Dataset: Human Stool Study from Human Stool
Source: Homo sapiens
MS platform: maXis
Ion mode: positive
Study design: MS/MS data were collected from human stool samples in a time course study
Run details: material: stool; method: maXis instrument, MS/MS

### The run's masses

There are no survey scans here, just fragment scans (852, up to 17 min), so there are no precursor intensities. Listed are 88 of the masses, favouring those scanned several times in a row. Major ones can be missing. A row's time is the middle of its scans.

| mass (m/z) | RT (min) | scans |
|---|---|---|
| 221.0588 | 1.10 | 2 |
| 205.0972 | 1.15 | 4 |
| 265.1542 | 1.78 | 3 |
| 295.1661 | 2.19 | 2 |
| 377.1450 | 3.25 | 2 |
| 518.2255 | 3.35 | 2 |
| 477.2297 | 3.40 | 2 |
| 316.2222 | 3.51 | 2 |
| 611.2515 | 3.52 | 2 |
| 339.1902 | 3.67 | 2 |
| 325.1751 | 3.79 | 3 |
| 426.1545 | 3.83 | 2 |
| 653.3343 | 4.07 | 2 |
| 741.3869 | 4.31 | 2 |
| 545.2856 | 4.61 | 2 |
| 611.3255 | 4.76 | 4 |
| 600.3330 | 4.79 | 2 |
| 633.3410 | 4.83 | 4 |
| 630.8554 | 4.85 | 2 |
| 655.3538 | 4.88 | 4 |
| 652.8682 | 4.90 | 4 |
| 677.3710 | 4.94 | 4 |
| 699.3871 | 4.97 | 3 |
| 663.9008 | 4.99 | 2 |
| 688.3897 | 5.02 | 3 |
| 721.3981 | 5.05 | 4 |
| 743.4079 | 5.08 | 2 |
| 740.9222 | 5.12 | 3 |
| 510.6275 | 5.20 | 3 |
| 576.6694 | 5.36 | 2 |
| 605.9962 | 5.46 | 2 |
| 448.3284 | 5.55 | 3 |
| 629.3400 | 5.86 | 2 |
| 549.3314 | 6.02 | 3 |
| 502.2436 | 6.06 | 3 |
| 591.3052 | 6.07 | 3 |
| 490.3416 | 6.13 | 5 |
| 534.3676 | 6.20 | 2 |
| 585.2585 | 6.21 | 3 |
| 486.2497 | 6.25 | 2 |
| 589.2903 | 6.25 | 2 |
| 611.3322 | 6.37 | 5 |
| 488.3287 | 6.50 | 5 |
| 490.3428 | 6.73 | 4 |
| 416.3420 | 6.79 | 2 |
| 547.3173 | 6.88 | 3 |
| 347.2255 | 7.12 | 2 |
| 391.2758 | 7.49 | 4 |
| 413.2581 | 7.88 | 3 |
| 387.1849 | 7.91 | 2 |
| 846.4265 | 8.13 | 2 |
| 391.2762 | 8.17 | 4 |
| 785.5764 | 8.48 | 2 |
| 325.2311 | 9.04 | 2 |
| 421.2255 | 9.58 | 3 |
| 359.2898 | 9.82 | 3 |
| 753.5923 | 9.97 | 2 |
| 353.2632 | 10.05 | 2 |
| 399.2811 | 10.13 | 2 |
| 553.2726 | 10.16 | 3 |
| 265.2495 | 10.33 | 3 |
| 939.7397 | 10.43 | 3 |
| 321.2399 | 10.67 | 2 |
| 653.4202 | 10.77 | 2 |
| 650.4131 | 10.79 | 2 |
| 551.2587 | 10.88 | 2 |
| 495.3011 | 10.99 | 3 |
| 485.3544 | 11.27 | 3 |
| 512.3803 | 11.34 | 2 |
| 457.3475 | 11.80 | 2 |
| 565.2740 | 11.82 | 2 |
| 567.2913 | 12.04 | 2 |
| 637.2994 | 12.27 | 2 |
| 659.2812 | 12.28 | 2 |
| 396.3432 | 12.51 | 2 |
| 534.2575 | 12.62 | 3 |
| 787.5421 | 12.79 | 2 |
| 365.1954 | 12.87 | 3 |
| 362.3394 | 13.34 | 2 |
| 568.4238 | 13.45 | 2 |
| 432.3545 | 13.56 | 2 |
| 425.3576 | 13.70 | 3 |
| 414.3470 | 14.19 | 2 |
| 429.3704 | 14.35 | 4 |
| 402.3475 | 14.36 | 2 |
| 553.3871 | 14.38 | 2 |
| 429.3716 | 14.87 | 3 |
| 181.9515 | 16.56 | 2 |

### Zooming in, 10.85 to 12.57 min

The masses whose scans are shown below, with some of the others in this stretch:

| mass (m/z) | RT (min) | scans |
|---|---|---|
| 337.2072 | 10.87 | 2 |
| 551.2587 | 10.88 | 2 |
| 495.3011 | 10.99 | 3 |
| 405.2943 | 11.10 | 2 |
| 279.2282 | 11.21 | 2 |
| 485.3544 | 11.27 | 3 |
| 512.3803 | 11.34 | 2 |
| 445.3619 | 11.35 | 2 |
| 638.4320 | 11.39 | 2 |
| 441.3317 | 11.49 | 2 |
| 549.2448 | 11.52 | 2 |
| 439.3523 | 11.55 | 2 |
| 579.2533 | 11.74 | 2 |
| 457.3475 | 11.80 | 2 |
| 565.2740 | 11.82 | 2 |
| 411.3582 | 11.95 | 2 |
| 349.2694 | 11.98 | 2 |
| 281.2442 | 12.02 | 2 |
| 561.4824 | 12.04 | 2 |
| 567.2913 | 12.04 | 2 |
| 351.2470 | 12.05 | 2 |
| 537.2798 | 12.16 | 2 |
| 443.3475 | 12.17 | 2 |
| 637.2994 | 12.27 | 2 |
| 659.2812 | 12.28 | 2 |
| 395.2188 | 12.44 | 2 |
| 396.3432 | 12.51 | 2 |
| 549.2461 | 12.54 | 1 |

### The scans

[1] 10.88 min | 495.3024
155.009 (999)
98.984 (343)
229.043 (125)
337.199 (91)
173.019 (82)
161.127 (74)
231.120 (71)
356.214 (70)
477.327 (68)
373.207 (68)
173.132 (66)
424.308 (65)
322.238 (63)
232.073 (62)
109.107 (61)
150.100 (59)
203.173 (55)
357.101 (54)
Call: Tentatively the lipid LPG O-18:2 (C24H47O8P, [M+H]+). A better scan would help confirm this.
Peak formulas, by exact mass:
  m/z 173.132 C13H17+
  m/z 155.009 C3H8O5P+
  m/z 98.984 H4O4P+

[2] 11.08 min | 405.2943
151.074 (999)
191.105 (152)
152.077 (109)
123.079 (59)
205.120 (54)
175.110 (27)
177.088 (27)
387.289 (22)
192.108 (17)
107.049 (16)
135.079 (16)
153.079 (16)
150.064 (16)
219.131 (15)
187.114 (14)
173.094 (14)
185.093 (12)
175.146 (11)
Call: [M+H]+ of C25H40O4; probably 11'-Carboxy-gamma-chromanol, Cc1c(O)cc2c(c1C)OC(C)(CCCC(C)CCCC(C)CCC(=O)O)CC2 or a near isomer.
Peak formulas, by exact mass:
  m/z 205.120 C13H17O2+
  m/z 191.105 C12H15O2+
  m/z 151.074 C9H11O2+
  m/z 123.079 C8H11O+

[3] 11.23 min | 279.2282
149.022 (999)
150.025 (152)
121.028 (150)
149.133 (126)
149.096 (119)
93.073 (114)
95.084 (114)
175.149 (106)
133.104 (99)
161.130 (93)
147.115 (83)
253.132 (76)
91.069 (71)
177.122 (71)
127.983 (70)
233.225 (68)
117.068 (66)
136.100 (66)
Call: The ion is C18H31O2+. A better scan would help confirm this. Some main peaks are unassigned, so the spectrum may be mixed.

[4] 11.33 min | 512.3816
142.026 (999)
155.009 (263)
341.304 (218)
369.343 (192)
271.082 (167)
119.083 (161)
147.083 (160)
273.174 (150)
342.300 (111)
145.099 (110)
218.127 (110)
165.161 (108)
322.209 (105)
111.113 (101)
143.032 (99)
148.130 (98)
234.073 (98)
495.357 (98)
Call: Best ion formula, uncertain: C29H55NO4P+. A better scan would help confirm this.

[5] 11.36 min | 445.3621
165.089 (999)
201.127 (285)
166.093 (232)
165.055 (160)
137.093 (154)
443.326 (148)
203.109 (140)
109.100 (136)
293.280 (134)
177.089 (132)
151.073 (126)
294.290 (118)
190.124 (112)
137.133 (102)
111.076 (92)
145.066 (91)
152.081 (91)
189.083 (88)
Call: The ion is C29H49O3+. A better scan would help confirm this. Some main peaks are unassigned, so the spectrum may be mixed.

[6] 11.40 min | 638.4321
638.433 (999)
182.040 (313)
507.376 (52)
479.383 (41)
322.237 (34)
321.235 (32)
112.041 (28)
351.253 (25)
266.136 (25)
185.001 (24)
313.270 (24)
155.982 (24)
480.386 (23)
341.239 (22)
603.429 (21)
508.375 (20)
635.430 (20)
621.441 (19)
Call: Small ions: 112.041 C5H6NO2+. Candidate ion formulas, none certain: C32H65NO9P+ 0.19. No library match.

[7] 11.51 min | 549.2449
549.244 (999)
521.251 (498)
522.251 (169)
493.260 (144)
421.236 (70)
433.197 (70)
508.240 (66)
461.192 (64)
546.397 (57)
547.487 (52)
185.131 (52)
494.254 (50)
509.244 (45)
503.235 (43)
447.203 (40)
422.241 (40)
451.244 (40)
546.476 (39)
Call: Losses from the precursor: CO to 521.251. No confident formula. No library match.

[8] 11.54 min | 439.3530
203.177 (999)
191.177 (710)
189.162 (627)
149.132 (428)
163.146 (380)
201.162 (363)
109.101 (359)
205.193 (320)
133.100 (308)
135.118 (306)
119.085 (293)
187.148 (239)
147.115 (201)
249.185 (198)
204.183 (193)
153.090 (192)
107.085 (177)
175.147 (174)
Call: C30H47O2+; most likely C30H48O3 as [M+H-H2O]+. No structure assigned. Class: Prenol lipids. A better scan would help confirm this.
Peak formulas, by exact mass:
  m/z 249.185 C16H25O2+ (loss of C14H22)
  m/z 205.193 C15H25+
  m/z 203.177 C15H23+
  m/z 201.162 C15H21+
  m/z 189.162 C14H21+
  m/z 187.148 C14H19+
  m/z 175.147 C13H19+
  m/z 163.146 C12H19+
  m/z 153.090 C9H13O2+
  m/z 149.132 C11H17+
  m/z 147.115 C11H15+
  m/z 135.118 C10H15+
  m/z 133.100 C10H13+
  m/z 119.085 C9H11+
  m/z 109.101 C8H13+
  m/z 107.085 C8H11+
Structure candidates, most likely first:
  Oleanolic acid, CC1(C)CCC2(C(=O)O)CCC3(C)C(=CCC4C5(C)CCC(O)C(C)(C)C5CCC43C)C2C1 as [M+H-H2O]+: 0.19
  Katonic acid, CC1(C(=O)O)CCC2(C)CCC3(C)C(=CCC4C5(C)CCC(O)C(C)(C)C5CCC43C)C2C1 as [M+H-H2O]+: 0.10
  Betulinic Acid, C=C(C)C1CCC2(C(=O)O)CCC3(C)C(CCC4C5(C)CCC(O)C(C)(C)C5CCC43C)C12 as [M+H-H2O]+: 0.07
  Ursolic acid, CC1CCC2(C(=O)O)CCC3(C)C(=CCC4C5(C)CCC(O)C(C)(C)C5CCC43C)C2C1C as [M+H-H2O]+: 0.07
  CC1(C)CCC2(C(=O)O)CCC3(C)C(=CCC4C5(C)CC=CC(C)(C)C5CCC43C)C2C1 as [M+H]+: 0.07
  none of these: 0.50

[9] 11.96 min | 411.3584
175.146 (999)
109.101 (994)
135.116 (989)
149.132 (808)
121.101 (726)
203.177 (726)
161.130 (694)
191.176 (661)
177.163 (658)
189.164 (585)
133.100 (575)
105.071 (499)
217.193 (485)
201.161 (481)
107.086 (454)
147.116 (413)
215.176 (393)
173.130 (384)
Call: C29H47O+; most likely C29H46O as [M+H]+. No structure assigned.
Peak formulas, by exact mass:
  m/z 217.193 C16H25+ (loss of C13H22O)
  m/z 203.177 C15H23+
  m/z 189.164 C14H21+
  m/z 177.163 C13H21+
  m/z 149.132 C11H17+
  m/z 147.116 C11H15+
  m/z 135.116 C10H15+
  m/z 133.100 C10H13+
  m/z 121.101 C9H13+
  m/z 109.101 C8H13+
  m/z 107.086 C8H11+
  m/z 105.071 C8H9+
Structure candidates for C29H46O [M+H]+, most likely first:
  CC1(C)CCC2CCC3(C)C(=CCC4C5(C)CCC(=O)C(C)(C)C5CCC43C)C2C1: 0.29
  CC1CCC2(C)CCC3(C)C(=CCC4C5(C)CCC(=O)C(C)C5CCC43C)C2C1C: 0.03
  none of these: 0.68

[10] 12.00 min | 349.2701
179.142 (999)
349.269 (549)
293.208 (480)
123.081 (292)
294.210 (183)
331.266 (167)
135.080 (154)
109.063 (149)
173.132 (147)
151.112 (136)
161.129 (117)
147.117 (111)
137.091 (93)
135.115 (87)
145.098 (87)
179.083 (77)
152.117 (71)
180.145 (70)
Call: C22H37O3+; most likely C22H36O3 as [M+H]+. No structure assigned. A better scan would help confirm this.
Peak formulas, by exact mass:
  m/z 331.266 C22H35O2+ (loss of H2O)
  m/z 293.208 C18H29O3+ (loss of C4H8)
  m/z 179.142 C12H19O+ (loss of C10H18O2)
  m/z 173.132 C13H17+ (loss of C9H20O3)
  m/z 151.112 C10H15O+ (loss of C12H22O2)
  m/z 147.117 C11H15+
  m/z 135.115 C10H15+
  m/z 135.080 C9H11O+
  m/z 123.081 C8H11O+
  m/z 109.063 C7H9O+
Structure candidates for C22H36O3 [M+H]+, most likely first:
  CCCC=Cc1oc(CCCCCCCCCCC(=O)O)c(C)c1C: 0.20
  12,15-Epoxy-13,14-dimethyleicosa-10,12,14-trienoic acid, CCCCCc1oc(C=CCCCCCCCCC(=O)O)c(C)c1C: 0.05
  none of these: 0.75

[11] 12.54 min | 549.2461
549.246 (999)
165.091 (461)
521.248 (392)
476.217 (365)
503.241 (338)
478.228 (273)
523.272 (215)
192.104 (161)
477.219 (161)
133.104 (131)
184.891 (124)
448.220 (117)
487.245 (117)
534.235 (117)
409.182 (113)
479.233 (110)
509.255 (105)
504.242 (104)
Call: Losses from the precursor: CO to 521.248, CH2O2 to 503.241. Candidate ion formulas, none certain: C27H37N2O10+ 0.16. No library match.

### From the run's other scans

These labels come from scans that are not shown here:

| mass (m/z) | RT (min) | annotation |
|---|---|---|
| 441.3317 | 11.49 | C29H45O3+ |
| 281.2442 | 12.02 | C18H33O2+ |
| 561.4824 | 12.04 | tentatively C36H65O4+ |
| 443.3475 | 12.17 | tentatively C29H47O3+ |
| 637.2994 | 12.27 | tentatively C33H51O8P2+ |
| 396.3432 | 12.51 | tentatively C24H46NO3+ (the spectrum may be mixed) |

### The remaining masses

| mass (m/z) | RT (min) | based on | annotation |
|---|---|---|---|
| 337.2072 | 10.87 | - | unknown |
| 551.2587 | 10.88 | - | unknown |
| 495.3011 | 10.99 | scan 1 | tentatively LPG O-18:2, C24H47O8P [M+H]+ |
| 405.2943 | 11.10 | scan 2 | likely 11'-Carboxy-gamma-chromanol or an isomer, C25H40O4 [M+H]+ |
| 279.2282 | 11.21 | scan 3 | probably C18H31O2+ (the spectrum may be mixed) |
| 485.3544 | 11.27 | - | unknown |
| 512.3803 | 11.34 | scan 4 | tentatively C29H55NO4P+ |
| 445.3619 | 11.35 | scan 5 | probably C29H49O3+ (the spectrum may be mixed) |
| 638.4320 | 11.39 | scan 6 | unknown |
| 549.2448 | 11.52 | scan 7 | unknown |
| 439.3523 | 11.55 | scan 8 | probably C30H48O3 [M+H-H2O]+ |
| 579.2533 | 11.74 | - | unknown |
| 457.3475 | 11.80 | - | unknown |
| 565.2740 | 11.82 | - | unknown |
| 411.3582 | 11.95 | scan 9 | probably C29H46O [M+H]+ |
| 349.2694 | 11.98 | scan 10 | probably C22H36O3 [M+H]+ |
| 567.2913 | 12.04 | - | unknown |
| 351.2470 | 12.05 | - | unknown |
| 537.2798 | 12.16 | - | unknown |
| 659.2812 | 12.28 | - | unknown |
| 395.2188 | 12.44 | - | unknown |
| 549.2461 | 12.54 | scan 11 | unknown |